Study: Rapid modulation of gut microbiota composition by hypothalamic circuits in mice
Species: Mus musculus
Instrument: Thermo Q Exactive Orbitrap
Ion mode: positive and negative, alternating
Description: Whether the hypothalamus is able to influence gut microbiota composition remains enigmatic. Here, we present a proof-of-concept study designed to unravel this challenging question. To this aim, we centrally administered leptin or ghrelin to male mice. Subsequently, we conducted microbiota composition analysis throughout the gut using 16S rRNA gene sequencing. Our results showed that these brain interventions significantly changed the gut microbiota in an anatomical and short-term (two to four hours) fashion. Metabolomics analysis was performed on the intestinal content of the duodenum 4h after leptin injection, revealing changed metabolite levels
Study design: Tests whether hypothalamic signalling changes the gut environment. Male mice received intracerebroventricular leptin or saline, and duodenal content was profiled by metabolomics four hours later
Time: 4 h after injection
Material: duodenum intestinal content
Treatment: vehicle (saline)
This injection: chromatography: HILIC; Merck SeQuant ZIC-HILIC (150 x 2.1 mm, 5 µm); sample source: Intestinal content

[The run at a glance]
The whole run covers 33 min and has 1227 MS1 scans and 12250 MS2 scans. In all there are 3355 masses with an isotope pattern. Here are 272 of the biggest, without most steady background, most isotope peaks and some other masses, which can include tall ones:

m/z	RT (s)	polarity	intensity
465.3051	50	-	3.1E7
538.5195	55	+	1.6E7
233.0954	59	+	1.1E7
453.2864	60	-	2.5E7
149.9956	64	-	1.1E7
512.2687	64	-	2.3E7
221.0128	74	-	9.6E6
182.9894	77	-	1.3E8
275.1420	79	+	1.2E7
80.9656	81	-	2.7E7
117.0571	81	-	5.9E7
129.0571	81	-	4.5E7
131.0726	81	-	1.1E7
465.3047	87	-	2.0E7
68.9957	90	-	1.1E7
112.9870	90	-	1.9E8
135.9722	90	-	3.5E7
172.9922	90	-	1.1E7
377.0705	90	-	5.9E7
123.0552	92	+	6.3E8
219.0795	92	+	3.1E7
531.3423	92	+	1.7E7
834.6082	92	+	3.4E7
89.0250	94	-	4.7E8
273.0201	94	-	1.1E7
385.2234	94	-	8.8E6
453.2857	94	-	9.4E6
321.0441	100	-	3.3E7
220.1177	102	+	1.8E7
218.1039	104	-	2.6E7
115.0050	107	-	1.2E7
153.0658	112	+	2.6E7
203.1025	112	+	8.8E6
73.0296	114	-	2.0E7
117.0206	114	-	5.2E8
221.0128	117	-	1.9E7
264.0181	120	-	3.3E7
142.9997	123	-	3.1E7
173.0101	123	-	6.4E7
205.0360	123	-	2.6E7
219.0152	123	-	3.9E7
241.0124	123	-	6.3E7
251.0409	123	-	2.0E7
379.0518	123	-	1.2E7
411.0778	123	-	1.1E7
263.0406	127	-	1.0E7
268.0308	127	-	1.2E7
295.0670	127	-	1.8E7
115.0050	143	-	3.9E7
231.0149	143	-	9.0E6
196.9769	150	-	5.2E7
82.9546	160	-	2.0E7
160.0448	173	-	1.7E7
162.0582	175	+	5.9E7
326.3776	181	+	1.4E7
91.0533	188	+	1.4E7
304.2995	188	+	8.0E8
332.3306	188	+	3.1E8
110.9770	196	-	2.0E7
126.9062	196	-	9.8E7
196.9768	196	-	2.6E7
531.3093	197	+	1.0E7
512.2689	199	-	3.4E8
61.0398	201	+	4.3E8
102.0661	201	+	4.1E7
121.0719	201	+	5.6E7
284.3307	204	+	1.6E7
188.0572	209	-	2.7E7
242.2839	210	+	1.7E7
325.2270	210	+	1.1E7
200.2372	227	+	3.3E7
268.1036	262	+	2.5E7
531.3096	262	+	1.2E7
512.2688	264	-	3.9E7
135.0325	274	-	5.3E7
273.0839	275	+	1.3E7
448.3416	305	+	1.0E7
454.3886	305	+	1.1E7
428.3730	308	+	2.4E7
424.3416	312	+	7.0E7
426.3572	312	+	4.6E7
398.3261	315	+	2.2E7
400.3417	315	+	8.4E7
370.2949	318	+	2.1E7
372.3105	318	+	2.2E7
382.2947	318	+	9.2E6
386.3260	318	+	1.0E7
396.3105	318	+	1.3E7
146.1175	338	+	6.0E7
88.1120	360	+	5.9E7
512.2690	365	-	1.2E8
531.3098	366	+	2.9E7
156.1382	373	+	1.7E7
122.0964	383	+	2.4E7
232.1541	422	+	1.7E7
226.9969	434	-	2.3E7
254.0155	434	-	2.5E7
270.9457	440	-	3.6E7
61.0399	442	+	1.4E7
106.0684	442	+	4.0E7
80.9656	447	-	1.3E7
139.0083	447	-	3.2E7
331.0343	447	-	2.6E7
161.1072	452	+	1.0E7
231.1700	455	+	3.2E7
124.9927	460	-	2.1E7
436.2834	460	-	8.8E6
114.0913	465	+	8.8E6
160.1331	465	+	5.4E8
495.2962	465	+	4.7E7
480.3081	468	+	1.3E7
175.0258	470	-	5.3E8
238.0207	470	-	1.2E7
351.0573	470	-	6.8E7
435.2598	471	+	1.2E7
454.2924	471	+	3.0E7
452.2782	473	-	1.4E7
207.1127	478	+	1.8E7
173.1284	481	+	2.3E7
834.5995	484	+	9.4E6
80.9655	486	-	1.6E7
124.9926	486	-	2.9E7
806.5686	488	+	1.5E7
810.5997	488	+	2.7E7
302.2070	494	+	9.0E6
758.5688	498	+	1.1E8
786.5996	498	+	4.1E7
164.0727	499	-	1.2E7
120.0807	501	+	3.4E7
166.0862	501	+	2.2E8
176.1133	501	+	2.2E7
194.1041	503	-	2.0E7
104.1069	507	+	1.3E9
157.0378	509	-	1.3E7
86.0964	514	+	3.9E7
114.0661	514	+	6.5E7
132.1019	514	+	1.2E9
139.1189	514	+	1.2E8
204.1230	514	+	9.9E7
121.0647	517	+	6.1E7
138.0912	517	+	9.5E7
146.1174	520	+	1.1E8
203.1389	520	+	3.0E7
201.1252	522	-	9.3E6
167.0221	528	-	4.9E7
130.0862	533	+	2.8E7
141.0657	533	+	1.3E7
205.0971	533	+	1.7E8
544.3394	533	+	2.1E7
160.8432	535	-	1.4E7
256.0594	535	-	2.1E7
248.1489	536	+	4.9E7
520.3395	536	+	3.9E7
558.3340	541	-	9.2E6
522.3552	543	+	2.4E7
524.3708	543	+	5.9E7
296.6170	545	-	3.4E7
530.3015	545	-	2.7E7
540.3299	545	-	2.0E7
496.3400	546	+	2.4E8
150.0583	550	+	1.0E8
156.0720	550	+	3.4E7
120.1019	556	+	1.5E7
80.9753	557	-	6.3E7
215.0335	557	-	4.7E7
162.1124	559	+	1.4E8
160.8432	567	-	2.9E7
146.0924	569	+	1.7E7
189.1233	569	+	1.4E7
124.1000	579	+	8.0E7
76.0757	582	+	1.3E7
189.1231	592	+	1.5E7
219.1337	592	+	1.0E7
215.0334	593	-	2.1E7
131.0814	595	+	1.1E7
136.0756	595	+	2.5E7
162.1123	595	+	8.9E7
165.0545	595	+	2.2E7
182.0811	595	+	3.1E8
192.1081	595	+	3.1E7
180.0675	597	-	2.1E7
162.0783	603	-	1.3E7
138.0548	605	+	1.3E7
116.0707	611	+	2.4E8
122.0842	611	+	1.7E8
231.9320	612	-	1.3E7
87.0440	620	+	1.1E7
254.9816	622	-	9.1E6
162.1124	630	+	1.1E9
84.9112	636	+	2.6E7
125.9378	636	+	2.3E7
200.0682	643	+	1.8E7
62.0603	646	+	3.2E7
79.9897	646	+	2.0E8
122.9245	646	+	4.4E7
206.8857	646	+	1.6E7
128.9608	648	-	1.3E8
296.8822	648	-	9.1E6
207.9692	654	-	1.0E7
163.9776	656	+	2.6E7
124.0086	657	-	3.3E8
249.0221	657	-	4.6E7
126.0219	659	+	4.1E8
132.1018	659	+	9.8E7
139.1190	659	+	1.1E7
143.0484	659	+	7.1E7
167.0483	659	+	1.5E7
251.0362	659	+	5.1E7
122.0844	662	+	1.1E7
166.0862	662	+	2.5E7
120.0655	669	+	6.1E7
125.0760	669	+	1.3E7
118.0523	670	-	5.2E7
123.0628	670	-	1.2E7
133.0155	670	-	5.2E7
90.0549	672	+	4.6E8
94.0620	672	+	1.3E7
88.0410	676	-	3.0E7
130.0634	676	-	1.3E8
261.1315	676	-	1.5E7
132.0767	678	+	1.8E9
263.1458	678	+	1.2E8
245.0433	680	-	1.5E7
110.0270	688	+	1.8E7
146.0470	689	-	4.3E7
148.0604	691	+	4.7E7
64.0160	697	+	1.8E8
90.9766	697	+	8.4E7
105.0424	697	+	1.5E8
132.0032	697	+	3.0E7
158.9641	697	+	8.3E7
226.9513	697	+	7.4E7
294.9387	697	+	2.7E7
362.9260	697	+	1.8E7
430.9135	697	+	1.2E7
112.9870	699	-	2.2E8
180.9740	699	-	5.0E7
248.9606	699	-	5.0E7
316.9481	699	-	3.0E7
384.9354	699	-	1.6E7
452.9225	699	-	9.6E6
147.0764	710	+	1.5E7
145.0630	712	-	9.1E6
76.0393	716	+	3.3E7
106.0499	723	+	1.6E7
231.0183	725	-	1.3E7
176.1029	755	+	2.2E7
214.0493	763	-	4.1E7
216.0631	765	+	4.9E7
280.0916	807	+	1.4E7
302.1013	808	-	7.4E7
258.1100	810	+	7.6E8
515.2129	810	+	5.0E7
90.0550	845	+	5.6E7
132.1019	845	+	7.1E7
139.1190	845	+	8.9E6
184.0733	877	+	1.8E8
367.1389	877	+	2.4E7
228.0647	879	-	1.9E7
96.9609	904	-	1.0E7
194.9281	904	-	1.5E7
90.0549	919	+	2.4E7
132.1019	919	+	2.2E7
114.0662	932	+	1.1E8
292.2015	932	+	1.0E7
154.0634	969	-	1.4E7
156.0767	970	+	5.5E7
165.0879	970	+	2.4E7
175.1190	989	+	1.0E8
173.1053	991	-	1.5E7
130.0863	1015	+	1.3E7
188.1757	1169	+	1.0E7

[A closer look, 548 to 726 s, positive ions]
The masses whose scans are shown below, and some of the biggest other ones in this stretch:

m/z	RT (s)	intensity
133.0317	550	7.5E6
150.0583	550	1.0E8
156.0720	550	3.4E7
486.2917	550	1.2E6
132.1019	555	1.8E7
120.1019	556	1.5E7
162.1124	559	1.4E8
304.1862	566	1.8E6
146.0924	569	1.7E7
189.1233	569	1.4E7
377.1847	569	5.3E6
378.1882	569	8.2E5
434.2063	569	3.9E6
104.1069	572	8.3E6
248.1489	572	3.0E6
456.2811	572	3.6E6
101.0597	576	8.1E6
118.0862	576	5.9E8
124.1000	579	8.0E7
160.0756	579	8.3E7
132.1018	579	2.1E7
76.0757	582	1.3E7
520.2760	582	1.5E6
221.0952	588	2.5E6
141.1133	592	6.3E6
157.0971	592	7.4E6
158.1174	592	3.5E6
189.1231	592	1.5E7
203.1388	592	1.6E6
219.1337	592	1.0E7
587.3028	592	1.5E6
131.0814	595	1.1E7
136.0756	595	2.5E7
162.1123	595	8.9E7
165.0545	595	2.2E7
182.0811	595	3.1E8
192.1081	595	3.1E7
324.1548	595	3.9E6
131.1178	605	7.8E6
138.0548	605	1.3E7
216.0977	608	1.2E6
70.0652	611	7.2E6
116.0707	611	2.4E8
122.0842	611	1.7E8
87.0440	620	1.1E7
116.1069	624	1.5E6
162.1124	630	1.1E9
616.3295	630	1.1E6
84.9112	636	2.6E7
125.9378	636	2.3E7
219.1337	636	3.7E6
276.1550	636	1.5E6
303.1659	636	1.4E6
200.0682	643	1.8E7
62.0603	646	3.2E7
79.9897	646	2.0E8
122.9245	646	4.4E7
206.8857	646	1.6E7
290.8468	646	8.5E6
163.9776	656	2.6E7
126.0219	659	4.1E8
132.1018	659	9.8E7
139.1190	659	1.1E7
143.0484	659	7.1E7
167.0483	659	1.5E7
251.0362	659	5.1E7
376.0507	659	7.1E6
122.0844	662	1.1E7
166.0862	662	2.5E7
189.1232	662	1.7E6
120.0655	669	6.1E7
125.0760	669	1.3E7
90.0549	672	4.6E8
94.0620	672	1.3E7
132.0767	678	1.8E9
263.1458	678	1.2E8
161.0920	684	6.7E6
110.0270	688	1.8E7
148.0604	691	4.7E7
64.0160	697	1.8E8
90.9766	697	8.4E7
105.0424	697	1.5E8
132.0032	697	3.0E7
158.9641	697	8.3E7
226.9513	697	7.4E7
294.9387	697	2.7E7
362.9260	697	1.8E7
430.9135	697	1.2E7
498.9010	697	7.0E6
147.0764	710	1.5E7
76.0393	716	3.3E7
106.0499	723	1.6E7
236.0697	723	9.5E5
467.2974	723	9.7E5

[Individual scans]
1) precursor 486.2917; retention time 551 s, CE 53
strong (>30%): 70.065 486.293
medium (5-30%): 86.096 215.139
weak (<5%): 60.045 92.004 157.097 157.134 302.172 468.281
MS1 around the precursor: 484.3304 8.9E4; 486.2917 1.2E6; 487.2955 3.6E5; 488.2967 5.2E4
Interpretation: Likely formula C22H39N5O7 ([M+H]+, ion C22H40N5O7+). Likely class: Polypeptides.
Ranked candidates for C22H39N5O7 [M+H]+:
CC(C)CC(NC(=O)C(C)N)C(=O)NC(CO)C(=O)N1CCCC1C(=O)NC(C(=O)O)C(C)C (in silico) (6%)
CC(C)CC(N)C(=O)NC(C)C(=O)NC(CO)C(=O)N1CCCC1C(=O)NC(C(=O)O)C(C)C (in silico) (6%)
none of these (88%)
Fragment ions:
m/z 486.293 C22H40N5O7+ (precursor)
m/z 302.172 C13H24N3O5+
m/z 215.139 C10H19N2O3+
m/z 157.097 C7H13N2O2+
m/z 86.096 C5H12N+
m/z 70.065 C4H8N+
m/z 60.045 C2H6NO+

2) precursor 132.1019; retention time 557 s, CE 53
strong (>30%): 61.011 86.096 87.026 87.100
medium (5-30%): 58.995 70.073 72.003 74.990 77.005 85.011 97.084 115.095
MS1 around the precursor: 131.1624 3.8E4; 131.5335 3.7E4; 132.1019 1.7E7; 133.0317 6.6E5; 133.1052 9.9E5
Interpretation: Likely formula C6H13NO2 ([M+H]+, ion C6H14NO2+). Some main peaks are unassigned, so the spectrum may be mixed.

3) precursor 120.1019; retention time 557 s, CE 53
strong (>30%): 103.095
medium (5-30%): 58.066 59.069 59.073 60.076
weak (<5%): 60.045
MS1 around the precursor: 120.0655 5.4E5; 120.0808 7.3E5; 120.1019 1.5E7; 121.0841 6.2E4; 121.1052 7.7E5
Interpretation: Best ion formula, uncertain: C5H14NO2+. Some main peaks are unassigned, so the spectrum may be mixed.

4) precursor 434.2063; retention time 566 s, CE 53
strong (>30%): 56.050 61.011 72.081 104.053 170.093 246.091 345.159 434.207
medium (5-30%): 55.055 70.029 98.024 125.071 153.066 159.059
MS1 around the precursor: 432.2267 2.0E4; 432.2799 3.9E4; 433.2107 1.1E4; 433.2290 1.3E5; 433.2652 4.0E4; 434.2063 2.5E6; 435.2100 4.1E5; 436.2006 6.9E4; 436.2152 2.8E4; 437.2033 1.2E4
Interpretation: Likely formula C17H31N5O6S ([M+H]+, ion C17H32N5O6S+).
Ranked candidates for C17H31N5O6S [M+H]+:
CSCCC(NC(=O)C(N)CC(N)=O)C(=O)NC(C(=O)NC(C)C(=O)O)C(C)C (in silico) (18%)
none of these (82%)
Fragment ions:
m/z 434.207 C17H32N5O6S+ (precursor)
m/z 345.159 C14H25N4O4S+ loss of C3H7NO2
m/z 246.091 C9H16N3O3S+
m/z 170.093 C7H12N3O2+
m/z 159.059 C6H11N2OS+
m/z 153.066 C7H9N2O2+
m/z 125.071 C6H9N2O+
m/z 104.053 C4H10NS+
m/z 98.024 C4H4NO2+
m/z 72.081 C4H10N+
m/z 70.029 C3H4NO+
m/z 61.011 C2H5S+
m/z 56.050 C3H6N+
m/z 55.055 C4H7+

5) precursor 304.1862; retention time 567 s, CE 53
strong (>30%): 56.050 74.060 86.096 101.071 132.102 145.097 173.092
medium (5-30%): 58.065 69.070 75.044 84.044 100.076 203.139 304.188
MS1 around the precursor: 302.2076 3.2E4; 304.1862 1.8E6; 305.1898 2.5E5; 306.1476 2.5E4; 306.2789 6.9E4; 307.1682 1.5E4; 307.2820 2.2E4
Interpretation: Likely formula C13H25N3O5 ([M+H]+, ion C13H26N3O5+).
Ranked candidates for C13H25N3O5 [M+H]+:
Thr-Ala-Ile, CCC(C)C(NC(=O)C(C)NC(=O)C(N)C(C)O)C(=O)O (26%)
Thr-Ala-Leu, CC(C)CC(NC(=O)C(C)NC(=O)C(N)C(C)O)C(=O)O (9%)
none of these (65%)
Fragment ions:
m/z 304.188 C13H26N3O5+ (precursor)
m/z 203.139 C9H19N2O3+
m/z 173.092 C7H13N2O3+
m/z 145.097 C6H13N2O2+
m/z 132.102 C6H14NO2+
m/z 101.071 C4H9N2O+
m/z 100.076 C5H10NO+
m/z 86.096 C5H12N+
m/z 84.044 C4H6NO+
m/z 75.044 C3H7O2+
m/z 74.060 C3H8NO+
m/z 69.070 C5H9+
m/z 58.065 C3H8N+
m/z 56.050 C3H6N+

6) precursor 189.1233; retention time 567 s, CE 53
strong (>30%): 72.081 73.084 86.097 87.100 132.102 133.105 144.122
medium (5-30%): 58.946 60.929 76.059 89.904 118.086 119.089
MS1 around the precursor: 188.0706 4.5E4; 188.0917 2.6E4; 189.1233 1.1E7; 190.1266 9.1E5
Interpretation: Likely formula C8H16N2O3 ([M+H]+, ion C8H17N2O3+). Some main peaks are unassigned, so the spectrum may be mixed.

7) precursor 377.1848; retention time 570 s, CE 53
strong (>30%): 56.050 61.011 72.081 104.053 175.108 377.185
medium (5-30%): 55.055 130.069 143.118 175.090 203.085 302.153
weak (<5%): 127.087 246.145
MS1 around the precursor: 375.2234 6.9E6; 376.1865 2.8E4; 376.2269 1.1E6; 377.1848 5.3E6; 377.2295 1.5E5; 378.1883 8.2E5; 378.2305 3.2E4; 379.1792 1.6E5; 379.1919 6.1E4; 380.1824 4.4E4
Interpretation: Likely formula C15H28N4O5S ([M+H]+, ion C15H29N4O5S+).
Ranked candidates for C15H28N4O5S [M+H]+:
CSCCC(N)C(=O)NC(C)C(=O)NC(C(=O)NCC(=O)O)C(C)C (in silico) (20%)
none of these (80%)
Fragment ions:
m/z 377.185 C15H29N4O5S+ (precursor)
m/z 302.153 C13H24N3O3S+ loss of C2H5NO2
m/z 203.085 C8H15N2O2S+
m/z 175.108 C7H15N2O3+
m/z 175.090 C7H15N2OS+
m/z 143.118 C7H15N2O+
m/z 130.069 C6H12NS+
m/z 127.087 C6H11N2O+
m/z 104.053 C4H10NS+
m/z 72.081 C4H10N+
m/z 61.011 C2H5S+
m/z 56.050 C3H6N+
m/z 55.055 C4H7+

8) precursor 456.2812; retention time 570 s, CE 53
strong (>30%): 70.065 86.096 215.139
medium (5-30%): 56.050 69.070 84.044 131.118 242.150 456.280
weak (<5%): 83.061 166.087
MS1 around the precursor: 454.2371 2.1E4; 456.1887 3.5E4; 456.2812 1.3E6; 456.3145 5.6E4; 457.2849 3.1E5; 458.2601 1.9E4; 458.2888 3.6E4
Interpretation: The ion is C21H38N5O6+. Likely class: Polypeptides.
Fragment ions:
m/z 456.280 C21H38N5O6+ (precursor)
m/z 242.150 C11H20N3O3+
m/z 215.139 C10H19N2O3+
m/z 166.087 C9H12NO2+
m/z 131.118 C6H15N2O+
m/z 86.096 C5H12N+
m/z 84.044 C4H6NO+
m/z 83.061 C4H7N2+
m/z 70.065 C4H8N+
m/z 69.070 C5H9+
m/z 56.050 C3H6N+

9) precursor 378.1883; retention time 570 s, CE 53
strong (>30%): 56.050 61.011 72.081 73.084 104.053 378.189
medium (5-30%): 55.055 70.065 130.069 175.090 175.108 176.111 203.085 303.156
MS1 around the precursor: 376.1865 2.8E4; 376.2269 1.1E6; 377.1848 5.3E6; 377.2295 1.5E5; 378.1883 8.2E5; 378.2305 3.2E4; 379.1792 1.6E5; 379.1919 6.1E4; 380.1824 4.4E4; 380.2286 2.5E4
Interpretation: Likely formula C15H28N4O5S ([M+H]+, ion C15H29N4O5S+). What was isolated is the M+1 isotope of that ion.

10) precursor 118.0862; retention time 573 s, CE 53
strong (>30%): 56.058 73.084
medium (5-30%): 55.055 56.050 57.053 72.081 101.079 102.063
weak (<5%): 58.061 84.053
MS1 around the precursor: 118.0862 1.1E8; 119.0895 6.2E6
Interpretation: The ion is C5H12NO2+. Some main peaks are unassigned, so the spectrum may be mixed.

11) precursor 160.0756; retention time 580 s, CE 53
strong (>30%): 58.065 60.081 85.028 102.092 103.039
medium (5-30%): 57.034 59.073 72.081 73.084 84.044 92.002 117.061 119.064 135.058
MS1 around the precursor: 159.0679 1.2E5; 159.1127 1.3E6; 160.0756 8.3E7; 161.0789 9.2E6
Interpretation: The ion is C10H10NO+. This scan alone may not settle the call. Some main peaks are unassigned, so the spectrum may be mixed.

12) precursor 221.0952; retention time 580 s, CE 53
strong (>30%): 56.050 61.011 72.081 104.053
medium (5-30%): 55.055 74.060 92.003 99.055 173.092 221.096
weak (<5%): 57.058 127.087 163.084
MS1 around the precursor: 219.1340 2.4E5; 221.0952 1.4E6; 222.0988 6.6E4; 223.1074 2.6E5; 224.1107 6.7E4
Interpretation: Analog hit: met-val | CSCCC(N)C(=O)NC(C(=O)O)C(C)C | [M+H]+ | delta -28.0313 | -C2H4. (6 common, 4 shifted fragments) So [M+H]+ of C8H16N2O3S. The link is tentative.
Fragment ions:
m/z 221.096 C8H17N2O3S+ (precursor)
m/z 173.092 C7H13N2O3+ loss of CH4S
m/z 127.087 C6H11N2O+ loss of C2H6O2S
m/z 104.053 C4H10NS+
m/z 99.055 C4H7N2O+
m/z 74.060 C3H8NO+
m/z 72.081 C4H10N+
m/z 61.011 C2H5S+
m/z 56.050 C3H6N+
m/z 55.055 C4H7+

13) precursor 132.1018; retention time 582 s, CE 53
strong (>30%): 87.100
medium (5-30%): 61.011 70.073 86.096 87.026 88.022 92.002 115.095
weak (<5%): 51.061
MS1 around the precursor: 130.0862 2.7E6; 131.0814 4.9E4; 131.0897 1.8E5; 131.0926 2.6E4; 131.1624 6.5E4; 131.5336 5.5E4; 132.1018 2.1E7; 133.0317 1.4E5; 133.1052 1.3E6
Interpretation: The ion is C6H14NO2+. May be an in-source fragment. Some main peaks are unassigned, so the spectrum may be mixed.

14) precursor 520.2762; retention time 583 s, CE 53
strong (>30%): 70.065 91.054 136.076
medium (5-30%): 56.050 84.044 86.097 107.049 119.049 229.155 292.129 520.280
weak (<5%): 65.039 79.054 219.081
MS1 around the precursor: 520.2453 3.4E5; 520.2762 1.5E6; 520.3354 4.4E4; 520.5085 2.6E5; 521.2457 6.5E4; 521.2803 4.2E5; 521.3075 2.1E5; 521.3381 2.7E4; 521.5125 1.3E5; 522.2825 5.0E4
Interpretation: Likely formula C25H37N5O7 ([M+H]+, ion C25H38N5O7+).
Fragment ions:
m/z 520.280 C25H38N5O7+ (precursor)
m/z 292.129 C14H18N3O4+
m/z 229.155 C11H21N2O3+
m/z 219.081 C16H11O+
m/z 136.076 C8H10NO+
m/z 119.049 C8H7O+
m/z 107.049 C7H7O+
m/z 91.054 C7H7+
m/z 86.097 C5H12N+
m/z 84.044 C4H6NO+
m/z 70.065 C4H8N+
m/z 65.039 C5H5+
m/z 56.050 C3H6N+

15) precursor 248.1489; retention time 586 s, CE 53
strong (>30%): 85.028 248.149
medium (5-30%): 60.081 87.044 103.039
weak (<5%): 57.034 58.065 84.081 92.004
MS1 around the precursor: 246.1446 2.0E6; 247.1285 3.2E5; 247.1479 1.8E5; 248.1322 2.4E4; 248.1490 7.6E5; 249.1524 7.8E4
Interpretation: Fragments are those of a acylcarnitine. Mass fits CAR 4:0;O, C11H21NO5, as [M+H]+. The places of the oxygens and of any double bond are not determined.
Fragment ions:
m/z 248.149 C11H22NO5+ (precursor)
m/z 103.039 C4H7O3+
m/z 87.044 C4H7O2+
m/z 85.028 C4H5O2+
m/z 84.081 C5H10N+
m/z 60.081 C3H10N+

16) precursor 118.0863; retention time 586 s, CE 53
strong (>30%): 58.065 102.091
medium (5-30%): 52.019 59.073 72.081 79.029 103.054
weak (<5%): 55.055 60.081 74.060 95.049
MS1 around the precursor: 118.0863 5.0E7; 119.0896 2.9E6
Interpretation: The ion is C5H12NO2+. May be an in-source fragment.

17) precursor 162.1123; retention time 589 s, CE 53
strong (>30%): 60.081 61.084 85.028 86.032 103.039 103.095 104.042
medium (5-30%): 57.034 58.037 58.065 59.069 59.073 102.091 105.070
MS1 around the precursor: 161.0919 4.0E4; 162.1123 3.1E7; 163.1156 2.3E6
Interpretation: The ion is C7H16NO3+. Some main peaks are unassigned, so the spectrum may be mixed.

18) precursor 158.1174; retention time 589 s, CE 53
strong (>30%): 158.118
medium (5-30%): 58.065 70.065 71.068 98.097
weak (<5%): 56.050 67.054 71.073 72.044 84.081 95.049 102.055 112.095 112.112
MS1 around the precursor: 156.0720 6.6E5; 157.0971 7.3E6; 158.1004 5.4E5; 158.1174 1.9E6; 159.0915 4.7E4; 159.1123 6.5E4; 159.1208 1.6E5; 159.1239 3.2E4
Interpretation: The ion is C8H16NO2+.
Fragment ions:
m/z 158.118 C8H16NO2+ (precursor)
m/z 112.112 C7H14N+ loss of CH2O2
m/z 102.055 C4H8NO2+ loss of C4H8
m/z 98.097 C6H12N+ loss of C2H4O2
m/z 95.049 C6H7O+
m/z 84.081 C5H10N+ loss of C3H6O2
m/z 72.044 C3H6NO+ loss of C5H10O
m/z 70.065 C4H8N+ loss of C4H8O2
m/z 67.054 C5H7+ loss of C3H9NO2
m/z 58.065 C3H8N+
m/z 56.050 C3H6N+

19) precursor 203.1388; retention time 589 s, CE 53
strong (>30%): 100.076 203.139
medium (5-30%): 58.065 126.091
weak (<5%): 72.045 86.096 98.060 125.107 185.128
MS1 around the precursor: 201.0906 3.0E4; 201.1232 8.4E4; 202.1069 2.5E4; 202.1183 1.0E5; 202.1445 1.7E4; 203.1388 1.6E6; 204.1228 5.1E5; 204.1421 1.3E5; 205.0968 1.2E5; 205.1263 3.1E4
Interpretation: [M+H]+ of C9H18N2O3; best candidate, uncertain: N-Acetylisoputreanine, CC(=O)NCCCNCCCC(=O)O.
Ranked candidates for C9H18N2O3 [M+H]+:
N-Acetylisoputreanine, CC(=O)NCCCNCCCC(=O)O (68%)
none of these (32%)
Fragment ions:
m/z 203.139 C9H19N2O3+ (precursor)
m/z 126.091 C7H12NO+ loss of C2H7NO2
m/z 100.076 C5H10NO+
m/z 98.060 C5H8NO+
m/z 86.096 C5H12N+
m/z 72.045 C3H6NO+
m/z 58.065 C3H8N+

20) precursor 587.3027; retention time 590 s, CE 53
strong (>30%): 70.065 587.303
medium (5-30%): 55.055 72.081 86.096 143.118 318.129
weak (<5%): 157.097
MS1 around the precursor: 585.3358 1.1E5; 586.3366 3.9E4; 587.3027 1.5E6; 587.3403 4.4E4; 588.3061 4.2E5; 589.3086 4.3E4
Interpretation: Likely formula C25H42N6O10 ([M+H]+, ion C25H43N6O10+).
Fragment ions:
m/z 587.303 C25H43N6O10+ (precursor)
m/z 318.129 C12H20N3O7+
m/z 157.097 C7H13N2O2+
m/z 143.118 C7H15N2O+
m/z 86.096 C5H12N+
m/z 72.081 C4H10N+
m/z 70.065 C4H8N+
m/z 55.055 C4H7+

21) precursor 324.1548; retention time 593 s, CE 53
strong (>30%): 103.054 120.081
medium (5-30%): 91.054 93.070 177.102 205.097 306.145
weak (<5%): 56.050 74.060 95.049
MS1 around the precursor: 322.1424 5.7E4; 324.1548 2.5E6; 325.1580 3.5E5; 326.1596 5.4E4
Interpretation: Likely formula C15H21N3O5 ([M+H]+, ion C15H22N3O5+).
Ranked candidates for C15H21N3O5 [M+H]+:
Gly-Phe-Thr, CC(O)C(NC(=O)C(Cc1ccccc1)NC(=O)CN)C(=O)O (28%)
none of these (72%)
Fragment ions:
m/z 306.145 C15H20N3O4+ loss of H2O
m/z 205.097 C11H13N2O2+
m/z 177.102 C10H13N2O+
m/z 120.081 C8H10N+
m/z 103.054 C8H7+
m/z 95.049 C6H7O+
m/z 93.070 C7H9+
m/z 91.054 C7H7+
m/z 74.060 C3H8NO+

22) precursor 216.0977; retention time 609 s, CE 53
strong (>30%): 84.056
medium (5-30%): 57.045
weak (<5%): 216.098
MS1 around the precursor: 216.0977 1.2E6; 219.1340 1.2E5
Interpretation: Likely formula C8H13N3O4 ([M+H]+, ion C8H14N3O4+).
Ranked candidates for C8H13N3O4 [M+H]+:
5-aminoimidazole ribonucleoside, Nc1cncn1C1OC(CO)C(O)C1O (10%)
2-(hydroxymethyl)-5-(1H-1,2,4-triazin-2-yl)oxolane-3,4-diol, OCC1OC(N2C=NC=CN2)C(O)C1O (9%)
Nc1cn(C2OC(CO)C(O)C2O)cn1 (in silico) (4%)
none of these (77%)
Fragment ions:
m/z 216.098 C8H14N3O4+ (precursor)
m/z 84.056 C3H6N3+
m/z 57.045 C2H5N2+

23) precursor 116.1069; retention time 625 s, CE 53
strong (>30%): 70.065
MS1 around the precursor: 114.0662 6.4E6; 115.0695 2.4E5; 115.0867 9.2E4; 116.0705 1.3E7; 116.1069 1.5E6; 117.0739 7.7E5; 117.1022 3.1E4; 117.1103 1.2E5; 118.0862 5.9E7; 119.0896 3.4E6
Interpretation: The ion is C6H14NO+. This scan alone may not settle the call. The spectrum may be mixed.
Fragment ions:
m/z 70.065 C4H8N+ loss of C2H6O

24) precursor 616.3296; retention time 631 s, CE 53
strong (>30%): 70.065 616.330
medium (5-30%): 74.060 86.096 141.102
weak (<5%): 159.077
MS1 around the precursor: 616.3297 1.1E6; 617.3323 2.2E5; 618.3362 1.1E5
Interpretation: By mass alone: 141.102 C7H13N2O+, 86.096 C5H12N+, 74.060 C3H8NO+, 70.065 C4H8N+. Possible markers: 70.065 (proline immonium). Ranked ion formulas (unconfirmed): C26H46N7O10+, score 0.46.

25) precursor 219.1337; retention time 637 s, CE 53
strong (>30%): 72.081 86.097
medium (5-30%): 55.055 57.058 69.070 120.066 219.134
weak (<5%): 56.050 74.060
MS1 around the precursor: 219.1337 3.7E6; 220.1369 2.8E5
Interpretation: The ion is C9H19N2O4+. Likely class: Carboxylic acids and derivatives.
Fragment ions:
m/z 219.134 C9H19N2O4+ (precursor)
m/z 120.066 C4H10NO3+ loss of C5H9NO
m/z 86.097 C5H12N+
m/z 72.081 C4H10N+
m/z 69.070 C5H9+
m/z 56.050 C3H6N+
m/z 55.055 C4H7+

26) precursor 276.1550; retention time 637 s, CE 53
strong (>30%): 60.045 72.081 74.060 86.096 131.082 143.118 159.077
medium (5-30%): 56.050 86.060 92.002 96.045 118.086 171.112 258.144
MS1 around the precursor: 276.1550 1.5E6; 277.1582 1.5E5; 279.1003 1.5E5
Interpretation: Likely formula C11H21N3O5 ([M+H]+, ion C11H22N3O5+).
Ranked candidates for C11H21N3O5 [M+H]+:
Gly-Thr-Val, CC(C)C(NC(=O)C(NC(=O)CN)C(C)O)C(=O)O (29%)
Ser-Ala-Val, CC(NC(=O)C(N)CO)C(=O)NC(C(=O)O)C(C)C (13%)
Ala-Ser-Val, CC(N)C(=O)NC(CO)C(=O)NC(C(=O)O)C(C)C (3%)
none of these (55%)
Fragment ions:
m/z 171.112 C8H15N2O2+
m/z 159.077 C6H11N2O3+
m/z 143.118 C7H15N2O+
m/z 131.082 C5H11N2O2+
m/z 118.086 C5H12NO2+
m/z 96.045 C5H6NO+
m/z 86.096 C5H12N+
m/z 86.060 C4H8NO+
m/z 74.060 C3H8NO+
m/z 72.081 C4H10N+
m/z 60.045 C2H6NO+
m/z 56.050 C3H6N+

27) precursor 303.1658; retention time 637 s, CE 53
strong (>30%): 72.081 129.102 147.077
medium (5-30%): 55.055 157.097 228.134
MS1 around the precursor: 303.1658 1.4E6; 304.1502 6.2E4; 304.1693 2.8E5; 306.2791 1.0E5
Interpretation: Likely formula C12H22N4O5 ([M+H]+, ion C12H23N4O5+).
Fragment ions:
m/z 228.134 C10H18N3O3+ loss of C2H5NO2
m/z 157.097 C7H13N2O2+
m/z 147.077 C5H11N2O3+
m/z 129.102 C6H13N2O+
m/z 72.081 C4H10N+
m/z 55.055 C4H7+

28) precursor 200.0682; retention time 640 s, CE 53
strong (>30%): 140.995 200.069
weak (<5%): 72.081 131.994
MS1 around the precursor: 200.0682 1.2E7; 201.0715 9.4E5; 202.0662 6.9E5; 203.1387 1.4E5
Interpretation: The ion is C7H15KNO3+. Likely class: Organonitrogen compounds. Another ion of the same compound would help confirm this.
Fragment ions:
m/z 200.069 C7H15KNO3+ (precursor)
m/z 140.995 C4H6KO3+ loss of C3H9N
m/z 72.081 C4H10N+

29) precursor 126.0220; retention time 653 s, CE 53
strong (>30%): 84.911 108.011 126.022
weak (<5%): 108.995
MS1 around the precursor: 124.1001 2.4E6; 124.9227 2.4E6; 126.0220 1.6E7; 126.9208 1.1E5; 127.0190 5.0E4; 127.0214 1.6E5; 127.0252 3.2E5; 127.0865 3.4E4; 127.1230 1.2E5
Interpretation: The ion is C2H8NO3S+. May be an in-source fragment.
Fragment ions:
m/z 126.022 C2H8NO3S+ (precursor)
m/z 108.011 C2H6NO2S+ loss of H2O

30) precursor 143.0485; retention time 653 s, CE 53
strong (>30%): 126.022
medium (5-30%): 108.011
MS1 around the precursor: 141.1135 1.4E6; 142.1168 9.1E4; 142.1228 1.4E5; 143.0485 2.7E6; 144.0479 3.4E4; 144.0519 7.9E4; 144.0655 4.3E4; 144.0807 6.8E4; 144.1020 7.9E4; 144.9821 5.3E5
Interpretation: Likely Taurine, NCCS(=O)(=O)O (C2H7NO3S, [M+NH4]+).
Ranked candidates for C2H7NO3S [M+NH4]+:
Taurine, NCCS(=O)(=O)O (78%)
none of these (22%)
Fragment ions:
m/z 126.022 C2H8NO3S+ loss of NH3
m/z 108.011 C2H6NO2S+ loss of H2O + NH3

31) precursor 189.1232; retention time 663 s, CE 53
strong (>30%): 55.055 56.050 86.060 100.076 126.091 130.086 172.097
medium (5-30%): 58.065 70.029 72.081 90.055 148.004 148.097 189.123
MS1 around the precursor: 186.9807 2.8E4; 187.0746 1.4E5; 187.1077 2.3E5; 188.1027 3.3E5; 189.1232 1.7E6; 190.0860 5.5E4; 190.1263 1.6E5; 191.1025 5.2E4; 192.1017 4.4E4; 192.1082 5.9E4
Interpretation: Likely formula C8H16N2O3 ([M+H]+, ion C8H17N2O3+).
Ranked candidates for C8H16N2O3 [M+H]+:
2-(5-aminopentanoylamino)propanoic acid, CC(NC(=O)CCCCN)C(=O)O (45%)
none of these (55%)
Fragment ions:
m/z 189.123 C8H17N2O3+ (precursor)
m/z 172.097 C8H14NO3+ loss of NH3
m/z 148.097 C6H14NO3+ loss of C2H3N
m/z 130.086 C6H12NO2+ loss of C2H5NO
m/z 126.091 C7H12NO+ loss of CH5NO2
m/z 100.076 C5H10NO+ loss of C3H7NO2
m/z 90.055 C3H8NO2+ loss of C5H9NO
m/z 86.060 C4H8NO+
m/z 72.081 C4H10N+
m/z 70.029 C3H4NO+
m/z 58.065 C3H8N+
m/z 56.050 C3H6N+
m/z 55.055 C4H7+

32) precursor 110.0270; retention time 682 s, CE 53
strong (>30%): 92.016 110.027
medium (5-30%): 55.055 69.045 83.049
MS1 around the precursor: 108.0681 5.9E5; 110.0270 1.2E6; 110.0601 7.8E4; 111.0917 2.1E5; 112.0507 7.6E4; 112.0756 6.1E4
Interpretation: Likely formula C2H7NO2S ([M+H]+, ion C2H8NO2S+).
Ranked candidates for C2H7NO2S [M+H]+:
Hypotaurine, NCCS(=O)O (21%)
C=S(=O)(O)NC (3%)
none of these (76%)
Fragment ions:
m/z 110.027 C2H8NO2S+ (precursor)
m/z 92.016 C2H6NOS+ loss of H2O

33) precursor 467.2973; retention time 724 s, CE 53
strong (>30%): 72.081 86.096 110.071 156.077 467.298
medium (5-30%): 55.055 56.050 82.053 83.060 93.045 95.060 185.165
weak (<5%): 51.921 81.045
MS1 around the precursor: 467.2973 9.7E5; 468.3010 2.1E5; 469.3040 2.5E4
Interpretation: By mass alone: 156.077 C6H10N3O2+, 110.071 C5H8N3+, 95.060 C5H7N2+, 93.045 C5H5N2+, 86.096 C5H12N+, 83.060 C4H7N2+, 72.081 C4H10N+, 56.050 C3H6N+, 55.055 C4H7+. Possible markers: 110.071 (histidine immonium), 86.096 (leucine or isoleucine immonium). Ranked ion formulas (unconfirmed): C22H39N6O5+, score 0.40.

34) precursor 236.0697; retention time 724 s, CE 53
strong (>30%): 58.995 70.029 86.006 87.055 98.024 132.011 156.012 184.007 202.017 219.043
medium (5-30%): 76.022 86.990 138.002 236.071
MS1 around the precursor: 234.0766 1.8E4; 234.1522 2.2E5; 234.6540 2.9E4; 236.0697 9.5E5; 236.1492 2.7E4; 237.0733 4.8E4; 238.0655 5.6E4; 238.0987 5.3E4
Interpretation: Likely formula C7H13N3O4S ([M+H]+, ion C7H14N3O4S+).
Ranked candidates for C7H13N3O4S [M+H]+:
Asn-Cys, NC(=O)CC(N)C(=O)NC(CS)C(=O)O (39%)
Cysteinyl-Asparagine, NC(=O)CC(NC(=O)C(N)CS)C(=O)O (7%)
none of these (54%)
Fragment ions:
m/z 236.071 C7H14N3O4S+ (precursor)
m/z 219.043 C7H11N2O4S+ loss of NH3
m/z 156.012 C6H6NO2S+
m/z 132.011 C4H6NO2S+
m/z 98.024 C4H4NO2+
m/z 87.055 C3H7N2O+
m/z 86.990 C3H3OS+
m/z 86.006 C3H4NS+
m/z 76.022 C2H6NS+
m/z 70.029 C3H4NO+
m/z 58.995 C2H3S+

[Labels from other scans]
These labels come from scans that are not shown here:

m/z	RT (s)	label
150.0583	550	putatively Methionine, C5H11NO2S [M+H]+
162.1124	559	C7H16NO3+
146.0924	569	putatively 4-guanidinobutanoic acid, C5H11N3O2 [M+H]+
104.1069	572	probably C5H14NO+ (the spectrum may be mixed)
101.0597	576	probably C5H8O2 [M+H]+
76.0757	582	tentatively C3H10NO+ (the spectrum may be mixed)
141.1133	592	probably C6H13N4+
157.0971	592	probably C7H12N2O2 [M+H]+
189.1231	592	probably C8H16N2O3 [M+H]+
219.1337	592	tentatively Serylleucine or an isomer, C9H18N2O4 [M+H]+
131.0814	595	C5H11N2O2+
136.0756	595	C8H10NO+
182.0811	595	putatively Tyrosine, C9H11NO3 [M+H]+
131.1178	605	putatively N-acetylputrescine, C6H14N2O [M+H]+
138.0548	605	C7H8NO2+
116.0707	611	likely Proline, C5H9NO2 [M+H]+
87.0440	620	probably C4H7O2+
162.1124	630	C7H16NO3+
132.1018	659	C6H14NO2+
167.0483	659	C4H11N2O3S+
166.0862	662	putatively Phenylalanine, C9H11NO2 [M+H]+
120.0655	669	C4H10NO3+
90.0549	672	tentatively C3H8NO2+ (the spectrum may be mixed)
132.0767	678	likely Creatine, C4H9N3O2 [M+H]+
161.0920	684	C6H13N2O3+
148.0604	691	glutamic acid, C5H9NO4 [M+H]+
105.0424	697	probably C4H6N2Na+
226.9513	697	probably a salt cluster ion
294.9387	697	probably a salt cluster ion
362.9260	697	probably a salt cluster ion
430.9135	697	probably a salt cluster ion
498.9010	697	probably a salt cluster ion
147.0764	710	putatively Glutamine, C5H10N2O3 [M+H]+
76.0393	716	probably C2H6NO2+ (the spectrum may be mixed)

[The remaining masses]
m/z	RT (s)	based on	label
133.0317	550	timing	probably [M+H-NH3]+ of the molecule that gives 150.0583 (putatively Methionine)
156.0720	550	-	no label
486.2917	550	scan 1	probably C22H39N5O7 [M+H]+
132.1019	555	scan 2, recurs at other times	probably C6H13NO2 [M+H]+ (the spectrum may be mixed) (perhaps background, or a peak's tail)
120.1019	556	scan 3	tentatively C5H14NO2+ (the spectrum may be mixed)
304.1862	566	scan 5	probably C13H25N3O5 [M+H]+
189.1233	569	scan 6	probably C8H16N2O3 [M+H]+ (the spectrum may be mixed)
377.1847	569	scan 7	probably C15H28N4O5S [M+H]+
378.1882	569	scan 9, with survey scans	probably an isotope peak of 377.1847
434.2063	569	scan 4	probably C17H31N5O6S [M+H]+
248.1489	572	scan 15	CAR 4:0;O, C11H21NO5 [M+H]+
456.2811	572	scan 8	C21H38N5O6+
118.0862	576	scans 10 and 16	probably C5H12NO2+ (the spectrum may be mixed)
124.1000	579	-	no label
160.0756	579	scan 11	probably C10H10NO+ (the spectrum may be mixed)
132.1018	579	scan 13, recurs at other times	probably C6H14NO2+ (the spectrum may be mixed) (perhaps background, or a peak's tail)
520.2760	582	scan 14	probably C25H37N5O7 [M+H]+
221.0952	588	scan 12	probably C8H16N2O3S [M+H]+
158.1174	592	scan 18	C8H16NO2+
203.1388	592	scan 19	tentatively N-Acetylisoputreanine, C9H18N2O3 [M+H]+
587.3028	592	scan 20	probably C25H42N6O10 [M+H]+
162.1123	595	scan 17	probably C7H16NO3+ (the spectrum may be mixed)
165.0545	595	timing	probably [M+H-NH3]+ of the molecule that gives 182.0811 (putatively Tyrosine)
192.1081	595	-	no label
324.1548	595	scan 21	probably C15H21N3O5 [M+H]+
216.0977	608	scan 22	probably C8H13N3O4 [M+H]+
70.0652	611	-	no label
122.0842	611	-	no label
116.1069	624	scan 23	probably C6H14NO+ (the spectrum may be mixed)
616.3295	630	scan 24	no label
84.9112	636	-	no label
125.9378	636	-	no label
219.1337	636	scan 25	C9H19N2O4+
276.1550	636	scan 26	probably C11H21N3O5 [M+H]+
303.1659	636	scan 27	probably C12H22N4O5 [M+H]+
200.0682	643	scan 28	probably C7H15KNO3+
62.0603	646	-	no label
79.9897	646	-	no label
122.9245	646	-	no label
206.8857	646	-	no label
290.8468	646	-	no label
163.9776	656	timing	probably [M+K]+ of the molecule that gives 143.0484 (likely Taurine)
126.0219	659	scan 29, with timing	probably [M+H]+ of the molecule that gives 143.0484 (likely Taurine)
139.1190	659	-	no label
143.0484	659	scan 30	likely Taurine, C2H7NO3S [M+NH4]+
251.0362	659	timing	probably [2M+H]+ of the molecule that gives 143.0484 (likely Taurine)
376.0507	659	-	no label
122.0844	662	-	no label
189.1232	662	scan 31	probably C8H16N2O3 [M+H]+
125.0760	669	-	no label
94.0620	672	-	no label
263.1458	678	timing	probably [2M+H]+ of the molecule that gives 132.0767 (likely Creatine)
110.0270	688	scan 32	probably C2H7NO2S [M+H]+
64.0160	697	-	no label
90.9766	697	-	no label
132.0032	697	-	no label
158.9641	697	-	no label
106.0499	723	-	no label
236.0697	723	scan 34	probably C7H13N3O4S [M+H]+
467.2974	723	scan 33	no label

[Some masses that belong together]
- At 550 s, 2 masses probably come from one molecule, putatively Methionine (C5H11NO2S): 150.0583 [M+H]+ and 133.0317 [M+H-NH3]+.
- At 595 s, 2 masses probably come from one molecule, putatively Tyrosine (C9H11NO3): 182.0811 [M+H]+ and 165.0545 [M+H-NH3]+.
- At 659 s, 4 masses probably come from one molecule, likely Taurine (C2H7NO3S): 143.0484 [M+NH4]+, 126.0219 [M+H]+, 163.9776 [M+K]+ and 251.0362 [2M+H]+.
- At 678 s, 2 masses probably come from one molecule, likely Creatine (C4H9N3O2): 132.0767 [M+H]+ and 263.1458 [2M+H]+.